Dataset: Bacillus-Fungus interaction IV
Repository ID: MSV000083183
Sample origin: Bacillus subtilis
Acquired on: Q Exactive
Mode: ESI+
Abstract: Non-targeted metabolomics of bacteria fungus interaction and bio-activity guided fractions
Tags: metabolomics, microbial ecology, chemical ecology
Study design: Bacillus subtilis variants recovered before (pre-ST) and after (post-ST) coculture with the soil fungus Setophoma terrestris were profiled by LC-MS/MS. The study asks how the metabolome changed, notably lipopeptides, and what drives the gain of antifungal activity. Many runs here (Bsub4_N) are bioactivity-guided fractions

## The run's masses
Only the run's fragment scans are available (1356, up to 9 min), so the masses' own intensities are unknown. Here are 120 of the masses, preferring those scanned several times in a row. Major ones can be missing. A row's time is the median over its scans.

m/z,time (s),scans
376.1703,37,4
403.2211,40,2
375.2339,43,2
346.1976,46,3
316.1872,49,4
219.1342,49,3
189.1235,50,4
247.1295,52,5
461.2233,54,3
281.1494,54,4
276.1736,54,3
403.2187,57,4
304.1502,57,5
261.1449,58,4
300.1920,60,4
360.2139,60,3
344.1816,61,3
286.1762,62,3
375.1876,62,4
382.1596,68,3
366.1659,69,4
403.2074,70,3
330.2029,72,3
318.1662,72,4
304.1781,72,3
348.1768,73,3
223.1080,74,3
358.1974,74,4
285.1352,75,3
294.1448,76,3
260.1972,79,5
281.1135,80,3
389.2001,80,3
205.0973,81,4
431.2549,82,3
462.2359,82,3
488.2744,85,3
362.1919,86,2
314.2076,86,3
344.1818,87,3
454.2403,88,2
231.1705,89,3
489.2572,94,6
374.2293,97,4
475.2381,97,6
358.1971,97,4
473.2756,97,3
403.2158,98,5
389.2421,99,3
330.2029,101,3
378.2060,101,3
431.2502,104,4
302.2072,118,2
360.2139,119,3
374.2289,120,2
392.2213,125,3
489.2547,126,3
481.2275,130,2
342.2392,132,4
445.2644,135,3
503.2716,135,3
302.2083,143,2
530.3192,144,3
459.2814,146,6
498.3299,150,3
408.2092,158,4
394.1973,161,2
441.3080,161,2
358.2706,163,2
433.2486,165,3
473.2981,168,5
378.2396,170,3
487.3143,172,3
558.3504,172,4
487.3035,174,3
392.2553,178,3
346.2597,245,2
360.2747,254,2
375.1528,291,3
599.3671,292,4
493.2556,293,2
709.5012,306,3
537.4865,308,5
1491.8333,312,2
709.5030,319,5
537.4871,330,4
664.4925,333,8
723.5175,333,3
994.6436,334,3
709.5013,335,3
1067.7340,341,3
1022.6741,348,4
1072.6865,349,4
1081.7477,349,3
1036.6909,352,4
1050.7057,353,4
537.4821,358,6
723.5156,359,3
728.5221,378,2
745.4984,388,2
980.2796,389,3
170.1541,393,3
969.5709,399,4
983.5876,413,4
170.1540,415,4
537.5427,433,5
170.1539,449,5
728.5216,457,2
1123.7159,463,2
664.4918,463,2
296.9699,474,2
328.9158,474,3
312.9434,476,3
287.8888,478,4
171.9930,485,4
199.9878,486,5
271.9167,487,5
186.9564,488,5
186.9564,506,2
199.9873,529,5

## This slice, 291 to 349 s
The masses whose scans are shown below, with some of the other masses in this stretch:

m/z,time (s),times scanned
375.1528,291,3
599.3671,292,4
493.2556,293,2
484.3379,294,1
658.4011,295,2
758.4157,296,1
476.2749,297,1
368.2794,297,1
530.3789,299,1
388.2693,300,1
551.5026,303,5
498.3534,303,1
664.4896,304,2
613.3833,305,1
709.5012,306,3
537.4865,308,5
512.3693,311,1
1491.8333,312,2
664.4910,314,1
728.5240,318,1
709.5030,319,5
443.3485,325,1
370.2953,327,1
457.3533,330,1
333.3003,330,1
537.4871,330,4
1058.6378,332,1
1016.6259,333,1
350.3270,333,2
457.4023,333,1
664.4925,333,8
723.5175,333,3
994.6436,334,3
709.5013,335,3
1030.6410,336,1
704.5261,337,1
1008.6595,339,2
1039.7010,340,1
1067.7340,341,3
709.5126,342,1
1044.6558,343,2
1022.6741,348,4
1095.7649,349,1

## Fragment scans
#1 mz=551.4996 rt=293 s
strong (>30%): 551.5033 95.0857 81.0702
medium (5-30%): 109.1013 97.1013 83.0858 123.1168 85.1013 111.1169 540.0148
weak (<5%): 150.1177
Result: Best ion formula, uncertain: C35H67O4+. Class: Glycerolipids.
Peak assignments:
  81.0702 C6H9+
  83.0858 C6H11+
  85.1013 C6H13+
  95.0857 C7H11+
  97.1013 C7H13+
  109.1013 C8H13+
  111.1169 C8H15+
  123.1168 C9H15+
  551.5033 C35H67O4+ precursor

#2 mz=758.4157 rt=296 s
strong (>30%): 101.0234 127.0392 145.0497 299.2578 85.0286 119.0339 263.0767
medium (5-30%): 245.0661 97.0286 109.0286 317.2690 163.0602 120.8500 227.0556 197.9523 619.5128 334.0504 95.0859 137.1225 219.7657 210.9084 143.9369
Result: C34H64NO17+; most likely C34H60O17 as [M+NH4]+. No structure assigned. Class: Saccharolipids.
Peak assignments:
  85.0286 C4H5O2+
  95.0859 C7H11+
  97.0286 C5H5O2+
  101.0234 C4H5O3+
  109.0286 C6H5O2+
  119.0339 C4H7O4+
  127.0392 C6H7O3+
  145.0497 C6H9O4+
  163.0602 C6H11O5+
  227.0556 C10H11O6+
  245.0661 C10H13O7+
  263.0767 C10H15O8+
  299.2578 C18H35O3+
  317.2690 C18H37O4+

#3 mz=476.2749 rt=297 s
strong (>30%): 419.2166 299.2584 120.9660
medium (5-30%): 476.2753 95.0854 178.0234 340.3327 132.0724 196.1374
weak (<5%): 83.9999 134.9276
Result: C21H44NNaO7P+; most likely C21H44NO7P as [M+Na]+. No structure assigned. Class: Glycerophospholipids.
Ranked candidates for C21H44NO7P [M+Na]+:
  CCC(C)CCCCCCCCCCC(=O)OCC(O)COP(=O)(O)OCCNC, p=0.29
  CCCCCCCCCCCCCCC(=O)OCC(O)COP(=O)(O)OCCNC (in silico), p=0.13
  other, p=0.58
Peak assignments:
  95.0854 C7H11+
  178.0234 C3H10NNaO4P+
  299.2584 C18H35O3+
  419.2166 C18H37NaO7P+ (C3H7N lost)
  476.2753 C21H44NNaO7P+ precursor

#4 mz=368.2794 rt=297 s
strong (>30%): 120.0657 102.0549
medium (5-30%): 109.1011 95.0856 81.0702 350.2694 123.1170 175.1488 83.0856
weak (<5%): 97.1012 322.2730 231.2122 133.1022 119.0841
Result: The ion is C21H38NO4+. Class: Carboxylic acids and derivatives.
Peak assignments:
  81.0702 C6H9+
  83.0856 C6H11+
  95.0856 C7H11+
  97.1012 C7H13+
  102.0549 C4H8NO2+
  109.1011 C8H13+
  120.0657 C4H10NO3+
  123.1170 C9H15+
  133.1022 C10H13+
  175.1488 C13H19+
  231.2122 C17H27+
  322.2730 C20H36NO2+ (CH2O2 lost)
  350.2694 C21H36NO3+ (H2O lost)

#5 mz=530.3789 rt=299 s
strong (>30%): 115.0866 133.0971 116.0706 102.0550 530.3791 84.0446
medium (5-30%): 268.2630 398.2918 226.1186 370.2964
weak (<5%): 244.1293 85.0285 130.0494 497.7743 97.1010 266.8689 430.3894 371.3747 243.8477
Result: C27H52N3O7+; most likely C27H51N3O7 as [M+H]+. No structure assigned. Class: Polypeptides.
Ranked candidates for C27H51N3O7 [M+H]+:
  CCCCCCCCCCCCCCC(O)CC(=O)NC(CCC(=O)O)C(=O)NC(CCCN)C(=O)O (in silico), p=0.23
  other, p=0.77
Peak assignments:
  84.0446 C4H6NO+
  102.0550 C4H8NO2+
  115.0866 C5H11N2O+
  116.0706 C5H10NO2+
  133.0971 C5H13N2O2+
  226.1186 C10H16N3O3+
  268.2630 C17H34NO+
  370.2964 C21H40NO4+
  398.2918 C22H40NO5+
  530.3791 C27H52N3O7+ precursor

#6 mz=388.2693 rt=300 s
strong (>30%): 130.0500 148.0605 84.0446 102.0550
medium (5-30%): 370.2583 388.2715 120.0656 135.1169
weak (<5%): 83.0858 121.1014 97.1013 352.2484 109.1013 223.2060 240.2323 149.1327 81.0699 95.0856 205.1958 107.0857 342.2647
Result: C20H38NO6+; most likely C20H37NO6 as [M+H]+. No structure assigned. Class: Carboxylic acids and derivatives.
Peak assignments:
  83.0858 C6H11+
  84.0446 C4H6NO+
  97.1013 C7H13+
  102.0550 C4H8NO2+
  120.0656 C4H10NO3+
  121.1014 C9H13+
  130.0500 C5H8NO3+
  135.1169 C10H15+
  148.0605 C5H10NO4+
  370.2583 C20H36NO5+ (H2O lost)
  388.2715 C20H38NO6+ precursor

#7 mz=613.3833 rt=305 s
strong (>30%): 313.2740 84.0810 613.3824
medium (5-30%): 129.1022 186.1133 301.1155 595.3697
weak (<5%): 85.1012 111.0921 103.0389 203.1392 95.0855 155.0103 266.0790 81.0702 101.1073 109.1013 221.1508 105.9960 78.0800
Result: Low-mass fragments fit 84.0810 C5H10N+. Often a marker: 84.0810 (lysine or pipecolate immonium); isomers are possible. Tentative formulas, best first: C33H54N2NaO7+ 0.29. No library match.

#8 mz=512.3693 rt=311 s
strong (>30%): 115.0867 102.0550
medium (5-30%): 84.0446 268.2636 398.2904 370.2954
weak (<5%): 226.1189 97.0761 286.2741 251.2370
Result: C27H50N3O6+; most likely C27H49N3O6 as [M+H]+. No structure assigned. Class: Carboxylic acids and derivatives.
Ranked candidates for C27H49N3O6 [M+H]+:
  CCCCCCCCCCCCCCC(O)CC(=O)NC(CCC(=O)O)C(=O)N1CCCC1C(N)=O (in silico), p=0.06
  CCCCCCCCCCCCCCC(O)CC(=O)NC(CCC(=O)O)C(=O)NC1CCCNC1=O (in silico), p=0.04
  other, p=0.90
Peak assignments:
  84.0446 C4H6NO+
  102.0550 C4H8NO2+
  115.0867 C5H11N2O+
  268.2636 C17H34NO+
  370.2954 C21H40NO4+
  398.2904 C22H40NO5+

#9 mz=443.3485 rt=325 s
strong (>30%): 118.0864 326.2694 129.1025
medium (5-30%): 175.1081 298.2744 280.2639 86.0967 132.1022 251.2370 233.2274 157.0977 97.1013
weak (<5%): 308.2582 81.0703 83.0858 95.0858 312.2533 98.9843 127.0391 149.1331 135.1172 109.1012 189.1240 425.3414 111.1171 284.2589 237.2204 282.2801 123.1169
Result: C24H47N2O5+; most likely C24H46N2O5 as [M+H]+. No structure assigned. Class: Carboxylic acids and derivatives.
Ranked candidates for C24H46N2O5 [M+H]+:
  CCCCCCCCCCCCCCC(O)CC(=O)NCC(=O)NC(C(=O)O)C(C)C (in silico), p=0.22
  other, p=0.78
Peak assignments:
  81.0703 C6H9+
  83.0858 C6H11+
  86.0967 C5H12N+
  95.0858 C7H11+
  97.1013 C7H13+
  118.0864 C5H12NO2+
  129.1025 C6H13N2O+
  132.1022 C6H14NO2+
  157.0977 C7H13N2O2+
  175.1081 C7H15N2O3+
  233.2274 C17H29+
  251.2370 C17H31O+
  280.2639 C18H34NO+
  298.2744 C18H36NO2+
  308.2582 C19H34NO2+
  326.2694 C19H36NO3+

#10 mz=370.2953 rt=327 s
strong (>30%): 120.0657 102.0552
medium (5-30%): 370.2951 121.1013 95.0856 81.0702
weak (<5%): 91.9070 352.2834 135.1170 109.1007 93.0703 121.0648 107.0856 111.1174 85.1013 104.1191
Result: The ion is C21H40NO4+. Class: Carboxylic acids and derivatives.
Peak assignments:
  81.0702 C6H9+
  95.0856 C7H11+
  102.0552 C4H8NO2+
  120.0657 C4H10NO3+
  121.1013 C9H13+
  370.2951 C21H40NO4+ precursor

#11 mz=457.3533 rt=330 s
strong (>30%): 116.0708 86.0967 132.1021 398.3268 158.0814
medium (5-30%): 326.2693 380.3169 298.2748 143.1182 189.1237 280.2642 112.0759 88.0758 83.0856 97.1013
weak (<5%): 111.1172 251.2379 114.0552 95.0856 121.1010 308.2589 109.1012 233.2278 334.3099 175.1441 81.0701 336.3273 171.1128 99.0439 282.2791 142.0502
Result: Low-mass fragments fit 143.1182 C7H15N2O+, 116.0708 C5H10NO2+, 97.1013 C7H13+, 88.0758 C4H10NO+, 86.0967 C5H12N+, 83.0856 C6H11+. Often a marker: 86.0967 (leucine or isoleucine immonium); isomers are possible. No confident formula. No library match.

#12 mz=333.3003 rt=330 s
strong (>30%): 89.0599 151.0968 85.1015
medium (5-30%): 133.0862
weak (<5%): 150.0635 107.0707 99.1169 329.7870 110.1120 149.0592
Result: Tentatively 2-[2-(2-tridecoxyethoxy)ethoxy]ethanol, CCCCCCCCCCCCCOCCOCCOCCO or a related isomer (C19H40O4, [M+H]+). Class: Organooxygen compounds.
Peak assignments:
  85.1015 C6H13+
  107.0707 C4H11O3+
  151.0968 C6H15O4+

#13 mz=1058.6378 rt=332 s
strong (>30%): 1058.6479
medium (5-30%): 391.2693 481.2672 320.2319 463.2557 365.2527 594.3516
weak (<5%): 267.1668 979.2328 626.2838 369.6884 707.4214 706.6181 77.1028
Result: C52H89N7NaO14+; most likely C52H89N7O14 as [M+Na]+. No structure assigned. This scan alone may not settle the call.

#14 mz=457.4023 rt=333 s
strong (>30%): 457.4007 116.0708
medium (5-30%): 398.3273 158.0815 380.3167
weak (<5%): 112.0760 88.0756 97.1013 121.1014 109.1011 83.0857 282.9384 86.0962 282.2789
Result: The ion is C26H53N2O4+.
Peak assignments:
  88.0756 C4H10NO+
  97.1013 C7H13+
  112.0760 C6H10NO+
  116.0708 C5H10NO2+
  158.0815 C7H12NO3+
  380.3167 C23H42NO3+
  398.3273 C23H44NO4+ (C3H9N lost)
  457.4007 C26H53N2O4+ precursor

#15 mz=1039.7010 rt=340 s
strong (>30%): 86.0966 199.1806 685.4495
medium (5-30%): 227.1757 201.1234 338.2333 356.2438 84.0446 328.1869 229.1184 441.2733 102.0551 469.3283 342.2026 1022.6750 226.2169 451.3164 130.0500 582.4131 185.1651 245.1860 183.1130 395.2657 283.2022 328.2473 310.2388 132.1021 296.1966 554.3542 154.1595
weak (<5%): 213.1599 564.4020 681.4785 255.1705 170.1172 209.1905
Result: Surfactin B, CC(C)CCCCCCCCC1CC(=O)NC(CCC(=O)O)C(=O)NC(CC(C)C)C(=O)NC(CC(C)C)C(=O)NC(C(C)C)C(=O)NC(CC(=O)O)C(=O)NC(CC(C)C)C(=O)NC(CC(C)C)C(=O)O1 or a close isomer (C52H91N7O13, [M+NH4]+). Class: Peptidomimetics.
Ranked candidates for C52H91N7O13 [M+NH4]+:
  Surfactin B, CC(C)CCCCCCCCC1CC(=O)NC(CCC(=O)O)C(=O)NC(CC(C)C)C(=O)NC(CC(C)C)C(=O)NC(C(C)C)C(=O)NC(CC(=O)O)C(=O)NC(CC(C)C)C(=O)NC(CC(C)C)C(=O)O1, p=0.17
  Surfactin, CCCCCCCCCCCC1CC(=O)NC(CCC(=O)O)C(=O)NC(CC(C)C)C(=O)NC(CC(C)C)C(=O)NC(C(C)C)C(=O)NC(CC(=O)O)C(=O)NC(CC(C)C)C(=O)NC(CC(C)C)C(=O)O1, p=0.09
  CCC(C)C1NC(=O)C(CC(C)C)NC(=O)C(CC(=O)O)NC(=O)C(C(C)C)NC(=O)C(CC(C)C)NC(=O)C(CC(C)C)NC(=O)C(CCC(=O)O)NC(=O)CC(CCCCCCCCC(C)C)OC1=O, p=0.06
  CCC(C)CCCCCCCC1CC(=O)NC(CCC(=O)O)C(=O)NC(CC(C)C)C(=O)NC(CC(C)C)C(=O)NC(C(C)C)C(=O)NC(CC(=O)O)C(=O)NC(CC(C)C)C(=O)NC(CC(C)C)C(=O)O1, p=0.04
  other, p=0.64
Peak assignments:
  84.0446 C4H6NO+
  86.0966 C5H12N+
  102.0551 C4H8NO2+
  130.0500 C5H8NO3+
  132.1021 C6H14NO2+
  154.1595 C10H20N+
  183.1130 C9H15N2O2+
  185.1651 C10H21N2O+
  199.1806 C11H23N2O+
  201.1234 C9H17N2O3+
  213.1599 C11H21N2O2+
  226.2169 C14H28NO+
  227.1757 C12H23N2O2+
  245.1860 C12H25N2O3+
  255.1705 C13H23N2O3+
  283.2022 C15H27N2O3+
  296.1966 C15H26N3O3+
  310.2388 C18H32NO3+
  1022.6750 C52H92N7O13+ (NH3 lost)

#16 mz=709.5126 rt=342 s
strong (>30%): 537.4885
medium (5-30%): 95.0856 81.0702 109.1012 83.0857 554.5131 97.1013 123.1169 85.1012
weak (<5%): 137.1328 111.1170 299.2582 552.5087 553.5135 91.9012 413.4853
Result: Low-mass fragments fit 123.1169 C9H15+, 109.1012 C8H13+, 97.1013 C7H13+, 95.0856 C7H11+, 85.1012 C6H13+, 83.0857 C6H11+, 81.0702 C6H9+. No confident formula. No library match.

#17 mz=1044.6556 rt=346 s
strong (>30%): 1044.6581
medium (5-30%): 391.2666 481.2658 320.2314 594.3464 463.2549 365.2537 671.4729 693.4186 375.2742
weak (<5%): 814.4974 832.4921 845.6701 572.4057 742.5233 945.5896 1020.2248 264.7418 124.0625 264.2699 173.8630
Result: Comes out with scan 15, and the two masses fit one molecule, C52H91N7O13, as [M+NH4]+ there and [M+Na]+ here. That would make the ion C52H91N7NaO13+.
Peak assignments:
  264.2699 C18H34N+
  1044.6581 C52H91N7NaO13+ precursor

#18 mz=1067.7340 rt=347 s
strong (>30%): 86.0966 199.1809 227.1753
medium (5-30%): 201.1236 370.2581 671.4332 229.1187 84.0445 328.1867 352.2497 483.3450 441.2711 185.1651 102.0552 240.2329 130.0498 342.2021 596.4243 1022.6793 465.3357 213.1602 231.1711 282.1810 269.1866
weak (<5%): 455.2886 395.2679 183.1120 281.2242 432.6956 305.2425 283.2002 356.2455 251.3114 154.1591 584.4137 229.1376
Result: C54H99N8O13+; most likely C54H95N7O13 as [M+NH4]+. No structure assigned. Class: Peptidomimetics.
Ranked candidates for C54H95N7O13 [M+NH4]+:
  Surfactin D, CC(C)CCCCCCCCCCC1CC(=O)NC(CCC(=O)O)C(=O)NC(CC(C)C)C(=O)NC(CC(C)C)C(=O)NC(C(C)C)C(=O)NC(CC(=O)O)C(=O)NC(CC(C)C)C(=O)NC(CC(C)C)C(=O)O1, p=0.10
  other, p=0.90
Peak assignments:
  84.0445 C4H6NO+
  86.0966 C5H12N+
  102.0552 C4H8NO2+
  130.0498 C5H8NO3+
  183.1120 C9H15N2O2+
  185.1651 C10H21N2O+
  199.1809 C11H23N2O+
  201.1236 C9H17N2O3+
  213.1602 C11H21N2O2+
  227.1753 C12H23N2O2+
  231.1711 C11H23N2O3+
  240.2329 C15H30NO+
  269.1866 C14H25N2O3+
  282.1810 C14H24N3O3+
  1022.6793 C52H92N7O13+ (C2H7N lost)

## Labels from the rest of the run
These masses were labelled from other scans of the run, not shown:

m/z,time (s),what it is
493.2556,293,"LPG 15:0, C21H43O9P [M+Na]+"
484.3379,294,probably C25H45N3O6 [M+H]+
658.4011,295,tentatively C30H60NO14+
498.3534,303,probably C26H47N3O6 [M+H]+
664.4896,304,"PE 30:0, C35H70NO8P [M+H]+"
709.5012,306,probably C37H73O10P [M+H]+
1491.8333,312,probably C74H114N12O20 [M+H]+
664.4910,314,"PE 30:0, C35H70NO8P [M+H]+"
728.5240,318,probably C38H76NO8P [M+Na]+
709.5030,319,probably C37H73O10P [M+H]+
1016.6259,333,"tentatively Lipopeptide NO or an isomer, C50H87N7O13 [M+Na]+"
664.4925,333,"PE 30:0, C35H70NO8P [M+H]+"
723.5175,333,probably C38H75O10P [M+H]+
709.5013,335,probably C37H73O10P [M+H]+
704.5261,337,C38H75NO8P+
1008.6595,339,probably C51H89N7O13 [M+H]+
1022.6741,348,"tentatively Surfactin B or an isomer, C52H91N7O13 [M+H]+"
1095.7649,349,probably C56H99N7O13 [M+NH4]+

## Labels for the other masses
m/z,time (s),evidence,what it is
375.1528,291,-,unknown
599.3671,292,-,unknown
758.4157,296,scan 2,probably C34H60O17 [M+NH4]+
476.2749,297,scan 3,probably C21H44NO7P [M+Na]+
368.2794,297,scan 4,C21H38NO4+
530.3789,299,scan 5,probably C27H51N3O7 [M+H]+
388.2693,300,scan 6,probably C20H37NO6 [M+H]+
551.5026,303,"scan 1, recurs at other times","tentatively C35H67O4+ (perhaps background, or a peak's tail)"
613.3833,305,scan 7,unknown
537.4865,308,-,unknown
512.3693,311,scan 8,probably C27H49N3O6 [M+H]+
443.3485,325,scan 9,probably C24H46N2O5 [M+H]+
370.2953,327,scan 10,C21H40NO4+
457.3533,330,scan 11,unknown
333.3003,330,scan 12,"tentatively 2-[2-(2-tridecoxyethoxy)ethoxy]ethanol or an isomer, C19H40O4 [M+H]+, usually a lab contaminant"
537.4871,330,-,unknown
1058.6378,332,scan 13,probably C52H89N7O14 [M+Na]+
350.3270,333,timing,"probably [M+NH4]+ of the molecule that gives 333.3003 (tentatively 2-[2-(2-tridecoxyethoxy)ethoxy]ethanol or an isomer), usually a lab contaminant"
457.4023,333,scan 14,C26H53N2O4+
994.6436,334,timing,probably [M+H]+ of the molecule that gives 1016.6259 (tentatively Lipopeptide NO or an isomer)
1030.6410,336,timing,probably [M+Na]+ of the molecule that gives 1008.6595 (C51H89N7O13)
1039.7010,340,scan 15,"Surfactin B or an isomer, C52H91N7O13 [M+NH4]+"
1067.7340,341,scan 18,probably C54H95N7O13 [M+NH4]+
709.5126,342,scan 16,unknown
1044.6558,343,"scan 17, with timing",probably [M+Na]+ of the molecule that gives 1039.7010 (Surfactin B or an isomer)

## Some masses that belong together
- At 330 s, 2 masses probably come from one molecule, tentatively 2-[2-(2-tridecoxyethoxy)ethoxy]ethanol or an isomer (C19H40O4), usually a lab contaminant: 333.3003 [M+H]+ and 350.3270 [M+NH4]+.
- At 333 s, 2 masses probably come from one molecule, tentatively Lipopeptide NO or an isomer (C50H87N7O13): 1016.6259 [M+Na]+ and 994.6436 [M+H]+.
- At 339 s, 2 masses probably come from one molecule, C51H89N7O13: 1008.6595 [M+H]+ and 1030.6410 [M+Na]+.
- At 340 s, 2 masses probably come from one molecule, Surfactin B or an isomer (C52H91N7O13): 1039.7010 [M+NH4]+ and 1044.6558 [M+Na]+.